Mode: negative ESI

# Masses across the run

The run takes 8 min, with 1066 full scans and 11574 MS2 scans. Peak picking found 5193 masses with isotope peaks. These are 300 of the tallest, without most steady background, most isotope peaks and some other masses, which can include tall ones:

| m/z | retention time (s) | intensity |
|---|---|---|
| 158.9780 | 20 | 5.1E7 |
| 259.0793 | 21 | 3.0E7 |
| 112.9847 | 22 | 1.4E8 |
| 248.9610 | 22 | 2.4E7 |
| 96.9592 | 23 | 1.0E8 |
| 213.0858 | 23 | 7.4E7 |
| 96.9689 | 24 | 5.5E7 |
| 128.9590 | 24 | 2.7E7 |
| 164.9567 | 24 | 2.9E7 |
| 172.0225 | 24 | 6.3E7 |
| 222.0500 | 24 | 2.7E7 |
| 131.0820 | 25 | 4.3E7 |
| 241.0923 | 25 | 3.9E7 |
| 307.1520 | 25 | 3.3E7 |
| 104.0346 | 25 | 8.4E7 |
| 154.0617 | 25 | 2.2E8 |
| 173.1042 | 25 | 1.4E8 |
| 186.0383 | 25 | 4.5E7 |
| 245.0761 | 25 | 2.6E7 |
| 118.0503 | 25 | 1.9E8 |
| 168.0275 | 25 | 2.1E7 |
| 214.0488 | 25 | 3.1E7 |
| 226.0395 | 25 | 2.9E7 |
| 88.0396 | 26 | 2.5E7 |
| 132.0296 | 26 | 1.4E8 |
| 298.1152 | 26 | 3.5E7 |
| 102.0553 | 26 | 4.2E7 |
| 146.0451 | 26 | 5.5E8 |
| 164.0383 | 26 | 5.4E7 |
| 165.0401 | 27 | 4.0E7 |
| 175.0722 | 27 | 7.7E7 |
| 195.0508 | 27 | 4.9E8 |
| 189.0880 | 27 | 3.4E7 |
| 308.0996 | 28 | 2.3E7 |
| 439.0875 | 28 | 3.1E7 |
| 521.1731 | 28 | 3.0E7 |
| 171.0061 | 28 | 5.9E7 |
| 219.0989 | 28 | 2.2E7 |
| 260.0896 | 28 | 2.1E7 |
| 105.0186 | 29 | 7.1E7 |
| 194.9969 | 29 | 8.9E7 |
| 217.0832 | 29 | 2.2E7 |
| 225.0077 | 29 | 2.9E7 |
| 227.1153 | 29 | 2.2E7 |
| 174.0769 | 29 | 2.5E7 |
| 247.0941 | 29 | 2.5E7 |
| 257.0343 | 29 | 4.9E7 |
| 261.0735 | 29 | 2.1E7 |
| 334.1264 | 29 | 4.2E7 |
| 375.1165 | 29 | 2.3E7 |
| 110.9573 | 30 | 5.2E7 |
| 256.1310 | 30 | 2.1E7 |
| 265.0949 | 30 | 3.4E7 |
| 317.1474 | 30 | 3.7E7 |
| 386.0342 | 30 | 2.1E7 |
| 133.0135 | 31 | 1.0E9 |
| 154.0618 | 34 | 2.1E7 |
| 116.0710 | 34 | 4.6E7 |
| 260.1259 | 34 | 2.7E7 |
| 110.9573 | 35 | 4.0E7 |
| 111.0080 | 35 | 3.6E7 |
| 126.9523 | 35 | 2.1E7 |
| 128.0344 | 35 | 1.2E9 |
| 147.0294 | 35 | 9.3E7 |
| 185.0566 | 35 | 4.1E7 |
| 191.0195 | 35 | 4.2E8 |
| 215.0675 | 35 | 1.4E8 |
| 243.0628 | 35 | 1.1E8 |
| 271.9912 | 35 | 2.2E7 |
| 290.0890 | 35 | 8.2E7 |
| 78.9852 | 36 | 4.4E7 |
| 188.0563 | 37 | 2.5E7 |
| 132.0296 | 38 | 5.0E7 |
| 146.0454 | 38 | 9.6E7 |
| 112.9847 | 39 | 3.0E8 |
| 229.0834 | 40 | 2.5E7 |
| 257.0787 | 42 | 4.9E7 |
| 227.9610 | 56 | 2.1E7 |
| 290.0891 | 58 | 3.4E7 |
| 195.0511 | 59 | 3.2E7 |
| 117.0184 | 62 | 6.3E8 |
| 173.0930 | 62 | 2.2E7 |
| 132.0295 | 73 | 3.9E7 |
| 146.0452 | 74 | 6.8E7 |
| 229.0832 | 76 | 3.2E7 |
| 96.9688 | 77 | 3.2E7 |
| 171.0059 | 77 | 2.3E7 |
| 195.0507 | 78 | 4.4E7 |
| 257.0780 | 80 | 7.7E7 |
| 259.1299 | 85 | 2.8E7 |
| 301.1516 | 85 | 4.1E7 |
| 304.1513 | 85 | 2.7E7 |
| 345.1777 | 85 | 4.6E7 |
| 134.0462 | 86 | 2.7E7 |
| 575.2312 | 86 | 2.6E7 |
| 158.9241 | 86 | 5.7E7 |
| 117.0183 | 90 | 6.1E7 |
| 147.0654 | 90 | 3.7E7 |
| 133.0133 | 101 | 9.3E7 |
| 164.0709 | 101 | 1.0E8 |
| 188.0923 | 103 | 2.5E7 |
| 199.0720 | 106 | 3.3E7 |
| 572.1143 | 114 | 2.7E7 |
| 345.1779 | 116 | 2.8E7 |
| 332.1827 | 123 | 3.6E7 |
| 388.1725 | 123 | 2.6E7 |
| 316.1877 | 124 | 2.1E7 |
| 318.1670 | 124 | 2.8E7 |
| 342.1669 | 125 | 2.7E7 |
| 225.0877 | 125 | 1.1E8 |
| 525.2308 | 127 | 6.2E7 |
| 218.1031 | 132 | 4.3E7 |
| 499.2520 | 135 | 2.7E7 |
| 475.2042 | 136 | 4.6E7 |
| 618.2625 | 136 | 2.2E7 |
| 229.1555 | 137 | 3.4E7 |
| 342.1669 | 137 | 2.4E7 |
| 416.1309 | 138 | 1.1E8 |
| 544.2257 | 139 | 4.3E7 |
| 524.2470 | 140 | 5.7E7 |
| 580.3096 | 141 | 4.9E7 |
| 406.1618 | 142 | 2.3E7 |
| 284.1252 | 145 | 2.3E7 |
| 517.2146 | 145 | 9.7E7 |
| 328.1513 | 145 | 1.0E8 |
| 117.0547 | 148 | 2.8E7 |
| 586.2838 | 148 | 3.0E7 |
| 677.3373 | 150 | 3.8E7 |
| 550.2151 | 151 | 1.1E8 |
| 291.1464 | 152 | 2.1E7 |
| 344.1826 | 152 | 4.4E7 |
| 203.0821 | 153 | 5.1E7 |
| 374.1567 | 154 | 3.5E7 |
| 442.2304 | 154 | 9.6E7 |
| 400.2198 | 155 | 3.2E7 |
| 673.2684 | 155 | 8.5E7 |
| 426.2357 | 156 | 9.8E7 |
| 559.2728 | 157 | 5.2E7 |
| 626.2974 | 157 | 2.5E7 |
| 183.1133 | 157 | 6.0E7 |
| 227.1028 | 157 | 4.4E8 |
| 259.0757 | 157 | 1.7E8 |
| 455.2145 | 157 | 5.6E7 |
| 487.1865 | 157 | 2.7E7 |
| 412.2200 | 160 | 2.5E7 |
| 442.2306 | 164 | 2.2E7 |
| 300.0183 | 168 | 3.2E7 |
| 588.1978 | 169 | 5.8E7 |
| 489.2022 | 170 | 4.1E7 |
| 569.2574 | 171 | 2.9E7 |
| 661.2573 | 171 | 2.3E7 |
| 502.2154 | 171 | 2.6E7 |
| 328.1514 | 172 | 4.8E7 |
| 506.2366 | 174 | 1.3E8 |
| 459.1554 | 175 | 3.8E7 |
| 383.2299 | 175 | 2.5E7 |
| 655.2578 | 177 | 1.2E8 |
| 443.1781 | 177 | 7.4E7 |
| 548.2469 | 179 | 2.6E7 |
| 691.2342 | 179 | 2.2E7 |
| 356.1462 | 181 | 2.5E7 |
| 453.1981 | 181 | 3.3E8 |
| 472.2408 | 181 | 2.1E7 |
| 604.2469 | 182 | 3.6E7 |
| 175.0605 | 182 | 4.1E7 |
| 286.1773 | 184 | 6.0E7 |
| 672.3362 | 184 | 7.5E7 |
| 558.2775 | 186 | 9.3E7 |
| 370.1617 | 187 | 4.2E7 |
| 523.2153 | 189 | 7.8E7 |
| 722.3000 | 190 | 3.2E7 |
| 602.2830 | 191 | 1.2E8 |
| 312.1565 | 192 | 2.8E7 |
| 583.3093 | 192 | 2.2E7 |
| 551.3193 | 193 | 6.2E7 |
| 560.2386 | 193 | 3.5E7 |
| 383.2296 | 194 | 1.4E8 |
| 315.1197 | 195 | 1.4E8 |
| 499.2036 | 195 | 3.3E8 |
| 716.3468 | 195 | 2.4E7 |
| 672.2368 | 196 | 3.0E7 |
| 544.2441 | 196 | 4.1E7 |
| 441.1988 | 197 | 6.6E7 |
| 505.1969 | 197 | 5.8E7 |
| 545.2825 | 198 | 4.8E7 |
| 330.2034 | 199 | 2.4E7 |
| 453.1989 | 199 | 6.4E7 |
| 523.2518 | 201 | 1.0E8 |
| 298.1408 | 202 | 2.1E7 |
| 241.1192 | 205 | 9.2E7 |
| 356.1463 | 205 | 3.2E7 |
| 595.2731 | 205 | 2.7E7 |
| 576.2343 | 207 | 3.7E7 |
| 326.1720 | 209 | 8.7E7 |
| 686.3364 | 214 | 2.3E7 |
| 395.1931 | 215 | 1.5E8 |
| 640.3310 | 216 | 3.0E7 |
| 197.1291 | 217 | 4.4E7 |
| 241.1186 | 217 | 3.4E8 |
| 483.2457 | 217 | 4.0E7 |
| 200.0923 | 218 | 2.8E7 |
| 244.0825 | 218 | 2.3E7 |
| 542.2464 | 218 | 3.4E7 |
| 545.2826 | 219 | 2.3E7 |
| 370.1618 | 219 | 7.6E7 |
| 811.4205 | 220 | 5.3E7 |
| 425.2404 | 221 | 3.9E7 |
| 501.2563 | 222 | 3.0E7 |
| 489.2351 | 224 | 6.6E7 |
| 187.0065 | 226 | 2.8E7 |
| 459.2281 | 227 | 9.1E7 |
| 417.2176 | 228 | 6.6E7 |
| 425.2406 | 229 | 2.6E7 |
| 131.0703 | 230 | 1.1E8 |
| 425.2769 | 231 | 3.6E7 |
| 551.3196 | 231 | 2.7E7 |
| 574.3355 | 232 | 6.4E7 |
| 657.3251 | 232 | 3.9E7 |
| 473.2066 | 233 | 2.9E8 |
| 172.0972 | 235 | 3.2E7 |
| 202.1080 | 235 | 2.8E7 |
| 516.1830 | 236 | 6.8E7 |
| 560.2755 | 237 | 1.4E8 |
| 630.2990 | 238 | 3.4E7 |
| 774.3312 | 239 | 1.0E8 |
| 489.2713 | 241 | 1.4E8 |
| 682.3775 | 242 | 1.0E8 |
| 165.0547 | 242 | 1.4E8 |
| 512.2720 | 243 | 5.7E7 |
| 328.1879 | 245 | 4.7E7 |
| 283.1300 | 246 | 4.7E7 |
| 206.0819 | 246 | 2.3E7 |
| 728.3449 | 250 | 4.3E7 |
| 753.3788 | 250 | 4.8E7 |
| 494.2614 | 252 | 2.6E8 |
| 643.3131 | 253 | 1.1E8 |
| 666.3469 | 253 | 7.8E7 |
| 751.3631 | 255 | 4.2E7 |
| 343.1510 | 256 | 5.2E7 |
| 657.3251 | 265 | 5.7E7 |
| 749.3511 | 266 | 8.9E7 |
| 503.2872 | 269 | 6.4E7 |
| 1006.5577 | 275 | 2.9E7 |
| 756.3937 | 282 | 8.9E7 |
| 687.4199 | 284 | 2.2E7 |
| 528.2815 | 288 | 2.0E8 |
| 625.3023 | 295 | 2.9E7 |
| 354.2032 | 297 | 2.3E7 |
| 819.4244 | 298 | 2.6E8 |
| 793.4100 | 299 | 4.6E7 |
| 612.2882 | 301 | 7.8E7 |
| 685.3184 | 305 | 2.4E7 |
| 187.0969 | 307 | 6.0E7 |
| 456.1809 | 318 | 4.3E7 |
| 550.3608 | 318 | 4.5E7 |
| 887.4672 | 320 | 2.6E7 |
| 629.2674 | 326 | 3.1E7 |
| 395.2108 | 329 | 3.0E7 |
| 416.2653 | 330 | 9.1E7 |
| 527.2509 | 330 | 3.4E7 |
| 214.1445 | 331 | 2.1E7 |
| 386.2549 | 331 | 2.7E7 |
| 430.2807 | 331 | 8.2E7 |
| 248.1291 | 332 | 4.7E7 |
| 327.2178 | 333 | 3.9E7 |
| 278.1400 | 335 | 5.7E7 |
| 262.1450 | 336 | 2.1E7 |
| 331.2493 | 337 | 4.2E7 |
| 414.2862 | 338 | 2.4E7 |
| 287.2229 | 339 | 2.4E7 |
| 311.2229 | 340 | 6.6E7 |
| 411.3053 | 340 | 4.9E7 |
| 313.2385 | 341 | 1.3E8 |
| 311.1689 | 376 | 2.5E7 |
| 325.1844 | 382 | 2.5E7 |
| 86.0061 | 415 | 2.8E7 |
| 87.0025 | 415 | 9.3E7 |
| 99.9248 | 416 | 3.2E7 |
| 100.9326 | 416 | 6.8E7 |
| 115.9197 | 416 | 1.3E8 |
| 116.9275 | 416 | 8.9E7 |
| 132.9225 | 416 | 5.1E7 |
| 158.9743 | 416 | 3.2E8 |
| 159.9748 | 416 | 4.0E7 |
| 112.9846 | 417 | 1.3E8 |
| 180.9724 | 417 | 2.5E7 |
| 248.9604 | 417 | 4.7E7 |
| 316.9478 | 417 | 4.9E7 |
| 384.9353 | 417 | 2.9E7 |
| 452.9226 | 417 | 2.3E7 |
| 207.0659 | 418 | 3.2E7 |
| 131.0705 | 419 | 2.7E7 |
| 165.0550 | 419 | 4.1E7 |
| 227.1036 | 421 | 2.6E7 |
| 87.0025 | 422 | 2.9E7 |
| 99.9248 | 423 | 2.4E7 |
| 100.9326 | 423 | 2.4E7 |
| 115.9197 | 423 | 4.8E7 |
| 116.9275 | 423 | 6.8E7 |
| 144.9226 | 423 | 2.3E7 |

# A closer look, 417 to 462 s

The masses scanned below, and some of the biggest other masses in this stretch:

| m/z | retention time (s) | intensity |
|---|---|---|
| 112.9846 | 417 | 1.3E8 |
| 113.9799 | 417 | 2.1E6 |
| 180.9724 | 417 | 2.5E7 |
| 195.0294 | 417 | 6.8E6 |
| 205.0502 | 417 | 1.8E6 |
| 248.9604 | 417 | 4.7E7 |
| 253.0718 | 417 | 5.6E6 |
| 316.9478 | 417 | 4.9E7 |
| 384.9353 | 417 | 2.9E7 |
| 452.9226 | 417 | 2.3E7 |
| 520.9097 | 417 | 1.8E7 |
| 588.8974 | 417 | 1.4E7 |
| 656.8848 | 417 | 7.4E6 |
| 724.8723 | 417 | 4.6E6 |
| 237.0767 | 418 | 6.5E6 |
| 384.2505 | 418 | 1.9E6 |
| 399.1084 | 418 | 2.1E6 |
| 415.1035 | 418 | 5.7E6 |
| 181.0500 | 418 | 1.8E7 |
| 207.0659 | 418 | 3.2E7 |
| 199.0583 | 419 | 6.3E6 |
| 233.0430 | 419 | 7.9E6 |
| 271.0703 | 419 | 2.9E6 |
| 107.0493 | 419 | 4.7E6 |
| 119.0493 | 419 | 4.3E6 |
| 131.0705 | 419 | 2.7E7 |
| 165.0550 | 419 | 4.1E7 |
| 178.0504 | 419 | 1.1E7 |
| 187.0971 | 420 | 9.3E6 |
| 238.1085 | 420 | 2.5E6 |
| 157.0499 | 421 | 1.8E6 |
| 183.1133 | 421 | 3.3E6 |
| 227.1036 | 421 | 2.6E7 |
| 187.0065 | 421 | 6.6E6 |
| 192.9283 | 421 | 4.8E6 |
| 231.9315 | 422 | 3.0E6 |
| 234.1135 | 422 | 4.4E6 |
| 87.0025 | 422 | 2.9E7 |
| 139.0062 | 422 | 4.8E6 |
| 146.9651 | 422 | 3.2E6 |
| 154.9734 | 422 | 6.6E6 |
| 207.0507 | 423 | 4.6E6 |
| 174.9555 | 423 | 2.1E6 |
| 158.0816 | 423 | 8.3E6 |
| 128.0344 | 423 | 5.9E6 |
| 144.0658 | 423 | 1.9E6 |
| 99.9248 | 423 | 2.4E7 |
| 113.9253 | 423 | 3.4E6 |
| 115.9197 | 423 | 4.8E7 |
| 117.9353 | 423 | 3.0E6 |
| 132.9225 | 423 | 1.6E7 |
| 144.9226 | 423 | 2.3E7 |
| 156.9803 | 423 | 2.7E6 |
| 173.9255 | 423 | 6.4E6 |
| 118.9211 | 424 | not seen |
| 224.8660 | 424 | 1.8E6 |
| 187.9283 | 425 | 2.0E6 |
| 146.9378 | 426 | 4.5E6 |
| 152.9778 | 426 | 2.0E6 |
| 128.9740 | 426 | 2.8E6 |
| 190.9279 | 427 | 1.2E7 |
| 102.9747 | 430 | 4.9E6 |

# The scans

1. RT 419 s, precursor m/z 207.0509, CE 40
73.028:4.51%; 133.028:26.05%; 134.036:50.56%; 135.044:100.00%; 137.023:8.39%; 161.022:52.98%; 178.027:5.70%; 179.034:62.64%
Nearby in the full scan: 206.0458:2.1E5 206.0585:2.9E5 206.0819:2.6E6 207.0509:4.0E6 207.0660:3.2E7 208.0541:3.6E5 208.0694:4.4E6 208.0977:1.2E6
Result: Best ion formula, uncertain: C7H11O7-. This ion alone may not settle the call. The spectrum may be mixed.

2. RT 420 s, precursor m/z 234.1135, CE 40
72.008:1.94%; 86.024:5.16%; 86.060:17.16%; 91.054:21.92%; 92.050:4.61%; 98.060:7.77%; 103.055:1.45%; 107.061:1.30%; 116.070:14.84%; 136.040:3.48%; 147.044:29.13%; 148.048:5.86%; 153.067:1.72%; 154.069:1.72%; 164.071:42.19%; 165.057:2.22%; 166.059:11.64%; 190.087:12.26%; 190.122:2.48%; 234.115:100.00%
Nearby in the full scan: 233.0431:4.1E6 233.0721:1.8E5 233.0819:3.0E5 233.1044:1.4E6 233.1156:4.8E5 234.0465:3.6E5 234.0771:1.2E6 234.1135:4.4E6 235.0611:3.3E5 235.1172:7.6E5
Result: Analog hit: 2-pentanamido-3-phenylpropanoic acid | CCCCC(=O)NC(Cc1ccccc1)C(=O)O | [M-H]- | delta -14.0157 | -CH2. That gives C13H17NO3 ([M-H]-). Treat the relationship as a lead only.
Annotated peaks: 72.008 C2H2NO2- loss of C11H14O; 86.060 C4H8NO- loss of C9H8O2; 91.054 C7H7- loss of C6H9NO3; 98.060 C5H8NO- loss of C8H8O2; 103.055 C8H7- loss of C5H9NO3; 147.044 C9H7O2- loss of C4H9NO; 164.071 C9H10NO2- loss of C4H6O

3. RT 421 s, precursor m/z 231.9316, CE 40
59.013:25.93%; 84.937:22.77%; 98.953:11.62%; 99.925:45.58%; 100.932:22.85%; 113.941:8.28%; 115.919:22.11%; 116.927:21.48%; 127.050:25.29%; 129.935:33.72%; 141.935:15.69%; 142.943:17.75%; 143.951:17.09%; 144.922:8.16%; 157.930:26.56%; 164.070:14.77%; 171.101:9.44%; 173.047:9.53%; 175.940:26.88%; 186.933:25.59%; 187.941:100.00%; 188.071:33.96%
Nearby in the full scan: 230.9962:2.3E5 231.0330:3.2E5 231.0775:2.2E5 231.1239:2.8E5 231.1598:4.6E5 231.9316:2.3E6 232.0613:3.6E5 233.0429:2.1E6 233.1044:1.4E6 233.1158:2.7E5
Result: Reads as inorganic or metal-containing ion. Confidence 0.65.

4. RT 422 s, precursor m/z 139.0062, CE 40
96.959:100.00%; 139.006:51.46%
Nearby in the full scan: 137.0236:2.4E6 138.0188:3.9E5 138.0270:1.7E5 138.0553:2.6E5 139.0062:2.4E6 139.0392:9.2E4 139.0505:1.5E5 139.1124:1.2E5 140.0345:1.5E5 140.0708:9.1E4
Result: Likely formula C3H8O4S ([M-H]-, ion C3H7O4S-). Confidence 0.84.
Annotated peaks: 96.959 HO4S- loss of C3H6; 139.006 C3H7O4S- precursor
Possible structures for C3H8O4S [M-H]- (probability): propan-2-yl hydrogen sulfate, CC(C)OS(=O)(=O)O: 0.12; propyl hydrogen sulfate, CCCOS(=O)(=O)O: 0.12; 2-hydroxypropane-1-sulfonic acid, CC(O)CS(=O)(=O)O: 0.05; not listed: 0.71

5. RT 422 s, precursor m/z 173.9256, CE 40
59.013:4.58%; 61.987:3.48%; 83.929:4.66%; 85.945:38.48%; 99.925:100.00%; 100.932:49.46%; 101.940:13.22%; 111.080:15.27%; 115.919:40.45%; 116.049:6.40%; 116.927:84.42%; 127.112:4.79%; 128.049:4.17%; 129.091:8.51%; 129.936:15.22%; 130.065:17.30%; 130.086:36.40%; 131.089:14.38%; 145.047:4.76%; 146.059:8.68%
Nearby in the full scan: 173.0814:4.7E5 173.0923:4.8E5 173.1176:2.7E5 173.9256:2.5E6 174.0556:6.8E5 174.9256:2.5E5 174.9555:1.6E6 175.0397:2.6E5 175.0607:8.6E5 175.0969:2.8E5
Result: Reads as inorganic or metal-containing ion. Confidence 0.80.

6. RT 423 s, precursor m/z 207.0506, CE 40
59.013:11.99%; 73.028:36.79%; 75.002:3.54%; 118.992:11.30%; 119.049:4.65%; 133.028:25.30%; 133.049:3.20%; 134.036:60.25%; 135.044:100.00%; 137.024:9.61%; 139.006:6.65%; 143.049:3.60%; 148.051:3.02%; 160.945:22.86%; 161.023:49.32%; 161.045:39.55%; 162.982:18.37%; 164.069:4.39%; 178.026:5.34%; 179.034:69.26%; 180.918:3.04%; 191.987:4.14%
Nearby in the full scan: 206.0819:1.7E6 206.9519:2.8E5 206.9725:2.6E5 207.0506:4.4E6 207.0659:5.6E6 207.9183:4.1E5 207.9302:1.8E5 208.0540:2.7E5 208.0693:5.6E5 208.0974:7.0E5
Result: Best ion formula, uncertain: C7H11O7-. This ion alone may not settle the call. The spectrum may be mixed.

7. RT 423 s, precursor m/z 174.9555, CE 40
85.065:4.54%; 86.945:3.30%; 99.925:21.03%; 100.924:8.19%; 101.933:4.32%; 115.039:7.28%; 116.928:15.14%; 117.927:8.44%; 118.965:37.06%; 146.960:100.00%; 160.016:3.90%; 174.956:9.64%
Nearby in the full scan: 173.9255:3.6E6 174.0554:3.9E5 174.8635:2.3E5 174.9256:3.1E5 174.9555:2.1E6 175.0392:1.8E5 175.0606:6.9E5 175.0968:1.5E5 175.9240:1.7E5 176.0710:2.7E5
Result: Reads as inorganic or metal-containing ion. Confidence 0.80.

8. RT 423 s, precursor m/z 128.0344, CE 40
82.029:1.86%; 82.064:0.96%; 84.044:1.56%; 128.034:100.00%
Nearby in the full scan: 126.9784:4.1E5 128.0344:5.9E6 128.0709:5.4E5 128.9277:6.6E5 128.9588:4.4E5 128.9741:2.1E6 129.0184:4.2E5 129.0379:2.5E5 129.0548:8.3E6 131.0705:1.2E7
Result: Composition C5H6NO3-; not identified further. Confidence 0.98.
Annotated peaks: 82.029 C4H4NO- loss of CH2O2; 84.044 C4H6NO- loss of CO2; 128.034 C5H6NO3- precursor

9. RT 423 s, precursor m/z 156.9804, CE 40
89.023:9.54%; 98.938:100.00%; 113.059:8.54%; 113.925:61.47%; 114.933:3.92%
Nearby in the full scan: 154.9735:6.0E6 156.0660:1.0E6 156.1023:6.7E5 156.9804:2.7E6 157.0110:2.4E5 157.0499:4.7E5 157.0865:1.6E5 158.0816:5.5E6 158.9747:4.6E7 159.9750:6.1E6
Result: Reads as inorganic or metal-containing ion. Confidence 0.80.

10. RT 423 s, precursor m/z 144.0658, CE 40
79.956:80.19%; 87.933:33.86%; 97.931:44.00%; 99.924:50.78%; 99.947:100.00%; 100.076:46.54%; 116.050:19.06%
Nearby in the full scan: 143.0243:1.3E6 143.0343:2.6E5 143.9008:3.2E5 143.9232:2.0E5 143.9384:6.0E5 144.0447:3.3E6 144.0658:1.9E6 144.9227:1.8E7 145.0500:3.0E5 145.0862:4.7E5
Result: Best ion formula, uncertain: C6H10NO3-. The spectrum may be mixed.

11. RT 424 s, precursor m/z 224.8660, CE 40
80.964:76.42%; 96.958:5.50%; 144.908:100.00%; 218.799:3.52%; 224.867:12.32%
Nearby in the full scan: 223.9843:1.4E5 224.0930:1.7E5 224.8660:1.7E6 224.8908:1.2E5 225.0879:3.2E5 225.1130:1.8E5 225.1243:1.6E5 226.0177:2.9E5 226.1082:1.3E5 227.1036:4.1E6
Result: Reads as inorganic or metal-containing ion. Confidence 0.80.

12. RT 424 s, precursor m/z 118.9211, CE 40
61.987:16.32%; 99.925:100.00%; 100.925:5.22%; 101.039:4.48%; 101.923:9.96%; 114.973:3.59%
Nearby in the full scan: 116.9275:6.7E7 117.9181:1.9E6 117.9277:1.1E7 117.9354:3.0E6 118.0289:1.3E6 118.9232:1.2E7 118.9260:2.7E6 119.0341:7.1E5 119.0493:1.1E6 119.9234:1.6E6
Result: Reads as inorganic or metal-containing ion. Confidence 0.65.

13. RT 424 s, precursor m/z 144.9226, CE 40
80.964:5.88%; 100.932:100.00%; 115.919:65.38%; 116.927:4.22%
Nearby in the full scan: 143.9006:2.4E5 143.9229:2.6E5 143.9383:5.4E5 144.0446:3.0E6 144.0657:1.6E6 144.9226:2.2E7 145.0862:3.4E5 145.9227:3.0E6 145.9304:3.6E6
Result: Reads as inorganic or metal-containing ion. Confidence 0.80.

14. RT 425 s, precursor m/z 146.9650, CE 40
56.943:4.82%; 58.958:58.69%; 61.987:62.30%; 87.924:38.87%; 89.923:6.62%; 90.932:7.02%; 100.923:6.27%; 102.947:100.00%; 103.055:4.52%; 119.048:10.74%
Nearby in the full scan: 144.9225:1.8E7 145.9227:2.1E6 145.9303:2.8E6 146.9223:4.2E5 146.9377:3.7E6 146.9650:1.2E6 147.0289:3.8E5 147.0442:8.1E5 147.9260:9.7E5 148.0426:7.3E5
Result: Reads as inorganic or metal-containing ion. Confidence 0.80. The spectrum may be mixed.

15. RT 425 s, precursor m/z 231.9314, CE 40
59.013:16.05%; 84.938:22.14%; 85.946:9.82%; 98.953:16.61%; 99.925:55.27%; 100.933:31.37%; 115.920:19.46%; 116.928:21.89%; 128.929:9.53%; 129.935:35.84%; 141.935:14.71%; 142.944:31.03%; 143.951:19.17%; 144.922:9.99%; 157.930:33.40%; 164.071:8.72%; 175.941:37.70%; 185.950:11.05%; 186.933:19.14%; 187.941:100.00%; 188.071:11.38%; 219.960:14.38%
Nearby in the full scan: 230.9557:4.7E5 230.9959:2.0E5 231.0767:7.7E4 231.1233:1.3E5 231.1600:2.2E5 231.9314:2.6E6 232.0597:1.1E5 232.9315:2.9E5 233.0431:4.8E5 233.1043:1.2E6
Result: Reads as inorganic or metal-containing ion. Confidence 0.80.

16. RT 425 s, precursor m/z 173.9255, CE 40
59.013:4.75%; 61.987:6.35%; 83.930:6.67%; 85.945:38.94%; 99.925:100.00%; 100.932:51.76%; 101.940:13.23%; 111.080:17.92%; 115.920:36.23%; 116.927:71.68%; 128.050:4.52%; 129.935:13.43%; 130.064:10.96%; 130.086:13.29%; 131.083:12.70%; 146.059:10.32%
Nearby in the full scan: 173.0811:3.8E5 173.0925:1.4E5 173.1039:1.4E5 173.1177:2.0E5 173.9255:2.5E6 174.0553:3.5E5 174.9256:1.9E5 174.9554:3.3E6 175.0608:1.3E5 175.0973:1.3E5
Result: Reads as inorganic or metal-containing ion. Confidence 0.80.

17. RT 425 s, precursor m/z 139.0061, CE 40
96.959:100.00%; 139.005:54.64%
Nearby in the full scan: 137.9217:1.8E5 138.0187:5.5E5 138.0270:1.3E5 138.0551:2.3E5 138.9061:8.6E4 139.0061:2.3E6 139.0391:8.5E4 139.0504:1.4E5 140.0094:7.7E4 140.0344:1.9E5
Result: Likely formula C3H8O4S ([M-H]-, ion C3H7O4S-). Confidence 0.73.
Annotated peaks: 96.959 HO4S- loss of C3H6; 139.005 C3H7O4S- precursor
Possible structures for C3H8O4S [M-H]- (probability): propyl hydrogen sulfate, CCCOS(=O)(=O)O: 0.14; propan-2-yl hydrogen sulfate, CC(C)OS(=O)(=O)O: 0.06; not listed: 0.80

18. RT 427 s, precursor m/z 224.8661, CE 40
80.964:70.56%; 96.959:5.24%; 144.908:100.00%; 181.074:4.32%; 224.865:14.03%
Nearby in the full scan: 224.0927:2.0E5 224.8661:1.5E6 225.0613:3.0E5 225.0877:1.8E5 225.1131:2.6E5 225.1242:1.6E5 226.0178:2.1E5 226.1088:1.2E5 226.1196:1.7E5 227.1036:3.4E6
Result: Reads as inorganic or metal-containing ion. Confidence 0.80.

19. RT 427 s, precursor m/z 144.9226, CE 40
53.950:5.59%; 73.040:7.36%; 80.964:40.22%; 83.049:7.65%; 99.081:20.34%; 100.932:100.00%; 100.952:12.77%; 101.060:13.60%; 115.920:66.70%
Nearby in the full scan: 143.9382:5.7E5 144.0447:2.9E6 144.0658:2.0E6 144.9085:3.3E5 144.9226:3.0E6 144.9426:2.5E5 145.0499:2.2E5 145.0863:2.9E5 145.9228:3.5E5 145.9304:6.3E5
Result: Reads as inorganic or metal-containing ion. Confidence 0.80.

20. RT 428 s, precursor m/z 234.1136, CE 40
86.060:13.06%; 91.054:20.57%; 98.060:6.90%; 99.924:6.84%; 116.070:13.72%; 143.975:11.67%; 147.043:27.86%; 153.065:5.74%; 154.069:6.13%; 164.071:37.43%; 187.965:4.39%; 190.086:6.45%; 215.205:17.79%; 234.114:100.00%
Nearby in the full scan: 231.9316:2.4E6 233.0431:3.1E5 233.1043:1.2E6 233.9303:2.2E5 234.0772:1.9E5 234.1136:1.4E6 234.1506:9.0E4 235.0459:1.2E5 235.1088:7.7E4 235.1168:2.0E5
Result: [M-H]- of C13H17NO3, probably Phe-C4:0, CCCC(=O)NC(Cc1ccccc1)C(=O)O. Confidence 0.79. Likely class: Carboxylic acids and derivatives.
Annotated peaks: 86.060 C4H8NO- loss of C9H8O2; 91.054 C7H7- loss of C6H9NO3; 98.060 C5H8NO- loss of C8H8O2; 116.070 C5H10NO2- loss of C8H6O; 147.043 C9H7O2- loss of C4H9NO; 164.071 C9H10NO2- loss of C4H6O; 190.086 C11H12NO2- loss of C2H4O; 234.114 C13H16NO3- precursor
Possible structures for C13H17NO3 [M-H]- (probability): Phe-C4:0, CCCC(=O)NC(Cc1ccccc1)C(=O)O: 0.79; 2-(2-methylpropanoylamino)-3-phenylpropanoic acid, CC(C)C(=O)NC(Cc1ccccc1)C(=O)O: 0.10; not listed: 0.11

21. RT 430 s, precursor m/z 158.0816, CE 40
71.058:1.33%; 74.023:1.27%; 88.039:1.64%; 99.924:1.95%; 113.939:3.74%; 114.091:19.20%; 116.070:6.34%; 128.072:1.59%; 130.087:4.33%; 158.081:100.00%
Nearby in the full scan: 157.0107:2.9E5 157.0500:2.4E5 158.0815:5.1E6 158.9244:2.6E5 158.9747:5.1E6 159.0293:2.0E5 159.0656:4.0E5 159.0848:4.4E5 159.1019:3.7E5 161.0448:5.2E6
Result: Composition C7H12NO3-; not identified further. Confidence 1.00. Likely class: Carboxylic acids and derivatives.
Annotated peaks: 74.023 C2H4NO2- loss of C5H8O; 88.039 C3H6NO2- loss of C4H6O; 114.091 C6H12NO- loss of CO2; 116.070 C5H10NO2- loss of C2H2O; 130.087 C6H12NO2- loss of CO; 158.081 C7H12NO3- precursor

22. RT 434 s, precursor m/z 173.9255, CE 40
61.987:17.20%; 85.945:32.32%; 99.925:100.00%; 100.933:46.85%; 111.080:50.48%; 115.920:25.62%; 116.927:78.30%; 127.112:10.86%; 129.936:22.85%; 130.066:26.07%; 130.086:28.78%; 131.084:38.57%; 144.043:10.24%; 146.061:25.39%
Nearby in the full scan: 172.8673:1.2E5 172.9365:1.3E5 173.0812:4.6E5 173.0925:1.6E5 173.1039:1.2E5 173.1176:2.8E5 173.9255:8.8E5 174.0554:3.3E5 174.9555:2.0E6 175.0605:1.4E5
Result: Mass differences fit C2H2O3 to 99.925.

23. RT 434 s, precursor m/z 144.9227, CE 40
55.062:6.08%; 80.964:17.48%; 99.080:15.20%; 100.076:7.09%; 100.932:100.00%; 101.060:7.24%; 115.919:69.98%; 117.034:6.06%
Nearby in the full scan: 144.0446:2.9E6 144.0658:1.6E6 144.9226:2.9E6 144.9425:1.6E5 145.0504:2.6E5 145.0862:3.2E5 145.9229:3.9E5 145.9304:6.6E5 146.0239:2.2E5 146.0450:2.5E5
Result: Reads as inorganic or metal-containing ion. Confidence 0.80.

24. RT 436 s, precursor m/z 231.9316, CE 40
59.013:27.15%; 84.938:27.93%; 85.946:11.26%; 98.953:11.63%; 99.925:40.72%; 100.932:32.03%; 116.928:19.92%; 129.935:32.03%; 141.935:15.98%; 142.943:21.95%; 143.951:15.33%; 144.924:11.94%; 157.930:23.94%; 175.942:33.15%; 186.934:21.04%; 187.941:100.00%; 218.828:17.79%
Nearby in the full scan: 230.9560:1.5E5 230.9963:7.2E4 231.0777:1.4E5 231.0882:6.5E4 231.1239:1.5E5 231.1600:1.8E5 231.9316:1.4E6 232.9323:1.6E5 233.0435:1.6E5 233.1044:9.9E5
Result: Reads as inorganic or metal-containing ion. Confidence 0.65.

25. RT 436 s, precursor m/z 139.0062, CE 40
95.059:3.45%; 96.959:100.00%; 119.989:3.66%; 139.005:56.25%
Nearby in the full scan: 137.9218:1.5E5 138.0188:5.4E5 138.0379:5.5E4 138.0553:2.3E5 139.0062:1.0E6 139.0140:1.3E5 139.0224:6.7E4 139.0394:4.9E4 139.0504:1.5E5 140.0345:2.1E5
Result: Likely formula C3H8O4S ([M-H]-, ion C3H7O4S-). Confidence 0.86.
Annotated peaks: 96.959 HO4S- loss of C3H6; 139.005 C3H7O4S- precursor
Possible structures for C3H8O4S [M-H]- (probability): propyl hydrogen sulfate, CCCOS(=O)(=O)O: 0.14; propan-2-yl hydrogen sulfate, CC(C)OS(=O)(=O)O: 0.07; not listed: 0.79

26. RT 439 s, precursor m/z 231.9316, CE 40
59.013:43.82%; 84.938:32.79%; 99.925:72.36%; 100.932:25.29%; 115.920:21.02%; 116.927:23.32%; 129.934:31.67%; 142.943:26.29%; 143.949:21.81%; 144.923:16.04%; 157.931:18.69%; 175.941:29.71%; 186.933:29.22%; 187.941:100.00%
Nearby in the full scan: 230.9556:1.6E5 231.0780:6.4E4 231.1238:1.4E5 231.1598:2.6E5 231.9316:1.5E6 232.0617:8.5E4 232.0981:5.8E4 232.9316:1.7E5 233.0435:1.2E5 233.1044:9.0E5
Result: Reads as inorganic or metal-containing ion. Confidence 0.80.

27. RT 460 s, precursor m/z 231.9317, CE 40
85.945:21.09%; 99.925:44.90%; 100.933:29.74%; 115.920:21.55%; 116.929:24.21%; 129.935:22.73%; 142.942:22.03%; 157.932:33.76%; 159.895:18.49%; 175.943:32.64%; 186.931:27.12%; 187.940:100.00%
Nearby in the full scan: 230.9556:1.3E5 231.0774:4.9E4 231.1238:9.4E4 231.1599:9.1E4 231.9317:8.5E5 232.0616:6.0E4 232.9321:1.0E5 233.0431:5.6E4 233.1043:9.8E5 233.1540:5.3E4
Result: Reads as inorganic or metal-containing ion. Confidence 0.80.

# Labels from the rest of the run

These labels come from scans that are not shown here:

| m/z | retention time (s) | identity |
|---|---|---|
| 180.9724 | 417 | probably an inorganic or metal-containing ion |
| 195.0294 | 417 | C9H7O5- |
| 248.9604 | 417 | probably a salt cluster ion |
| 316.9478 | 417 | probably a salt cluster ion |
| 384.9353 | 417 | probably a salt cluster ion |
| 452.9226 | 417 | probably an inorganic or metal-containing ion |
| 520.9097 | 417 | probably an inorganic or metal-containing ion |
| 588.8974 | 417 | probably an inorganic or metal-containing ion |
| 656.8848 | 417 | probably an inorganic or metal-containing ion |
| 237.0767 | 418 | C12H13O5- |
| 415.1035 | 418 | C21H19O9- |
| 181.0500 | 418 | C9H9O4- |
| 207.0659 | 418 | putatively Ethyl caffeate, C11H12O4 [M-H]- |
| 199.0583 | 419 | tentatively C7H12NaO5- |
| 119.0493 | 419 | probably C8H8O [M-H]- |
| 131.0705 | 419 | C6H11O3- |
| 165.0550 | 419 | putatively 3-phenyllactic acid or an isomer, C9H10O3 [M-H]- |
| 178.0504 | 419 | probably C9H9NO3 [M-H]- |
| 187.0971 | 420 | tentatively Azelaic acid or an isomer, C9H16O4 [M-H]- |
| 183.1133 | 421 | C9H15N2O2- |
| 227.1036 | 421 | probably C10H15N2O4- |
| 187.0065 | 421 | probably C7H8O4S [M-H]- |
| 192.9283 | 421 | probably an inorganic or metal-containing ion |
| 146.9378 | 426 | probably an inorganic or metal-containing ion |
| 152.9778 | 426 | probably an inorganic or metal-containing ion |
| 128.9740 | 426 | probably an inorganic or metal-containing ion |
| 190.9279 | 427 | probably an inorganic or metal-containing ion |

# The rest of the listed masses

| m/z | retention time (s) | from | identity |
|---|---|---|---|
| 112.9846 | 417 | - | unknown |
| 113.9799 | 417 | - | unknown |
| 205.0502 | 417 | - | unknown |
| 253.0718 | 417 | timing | probably [M+HCOO]- of the molecule that gives 207.0659 (putatively Ethyl caffeate) |
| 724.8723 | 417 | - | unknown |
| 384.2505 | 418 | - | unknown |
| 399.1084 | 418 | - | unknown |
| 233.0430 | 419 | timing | probably [M-H+HCOONa]- of the molecule that gives 165.0550 (putatively 3-phenyllactic acid or an isomer) |
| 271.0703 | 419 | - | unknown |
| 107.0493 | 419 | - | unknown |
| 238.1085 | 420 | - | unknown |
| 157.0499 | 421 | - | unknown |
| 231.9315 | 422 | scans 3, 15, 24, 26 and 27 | probably an inorganic or metal-containing ion |
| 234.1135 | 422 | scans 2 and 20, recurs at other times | likely Phe-C4:0, C13H17NO3 [M-H]- (perhaps background, or a peak's tail) |
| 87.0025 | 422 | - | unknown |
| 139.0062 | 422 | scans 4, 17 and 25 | probably C3H8O4S [M-H]- |
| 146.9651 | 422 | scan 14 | probably an inorganic or metal-containing ion |
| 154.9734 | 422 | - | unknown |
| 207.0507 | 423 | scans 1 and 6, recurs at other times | tentatively C7H11O7- (the spectrum may be mixed) (perhaps background, or a peak's tail) |
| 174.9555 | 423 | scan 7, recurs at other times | probably an inorganic or metal-containing ion (perhaps background, or a peak's tail) |
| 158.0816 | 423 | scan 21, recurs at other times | C7H12NO3- (perhaps background, or a peak's tail) |
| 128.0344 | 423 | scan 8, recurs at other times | C5H6NO3- (perhaps background, or a peak's tail) |
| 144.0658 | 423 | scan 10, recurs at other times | tentatively C6H10NO3- (the spectrum may be mixed) (perhaps background, or a peak's tail) |
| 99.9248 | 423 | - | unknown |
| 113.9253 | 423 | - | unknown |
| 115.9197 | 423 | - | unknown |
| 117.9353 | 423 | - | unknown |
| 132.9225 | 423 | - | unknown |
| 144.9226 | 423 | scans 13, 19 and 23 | probably an inorganic or metal-containing ion |
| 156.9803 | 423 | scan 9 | probably an inorganic or metal-containing ion |
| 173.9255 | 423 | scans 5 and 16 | probably an inorganic or metal-containing ion |
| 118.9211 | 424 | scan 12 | probably an inorganic or metal-containing ion (not in the survey scan, so doubtful) |
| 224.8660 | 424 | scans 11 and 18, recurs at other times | probably an inorganic or metal-containing ion (perhaps background, or a peak's tail) |
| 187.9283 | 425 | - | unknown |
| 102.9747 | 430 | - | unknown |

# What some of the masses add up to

- At 418 s, 2 masses probably come from one molecule, putatively Ethyl caffeate (C11H12O4): 207.0659 [M-H]- and 253.0718 [M+HCOO]-.
- At 419 s, 2 masses probably come from one molecule, putatively 3-phenyllactic acid or an isomer (C9H10O3): 165.0550 [M-H]- and 233.0430 [M-H+HCOONa]-.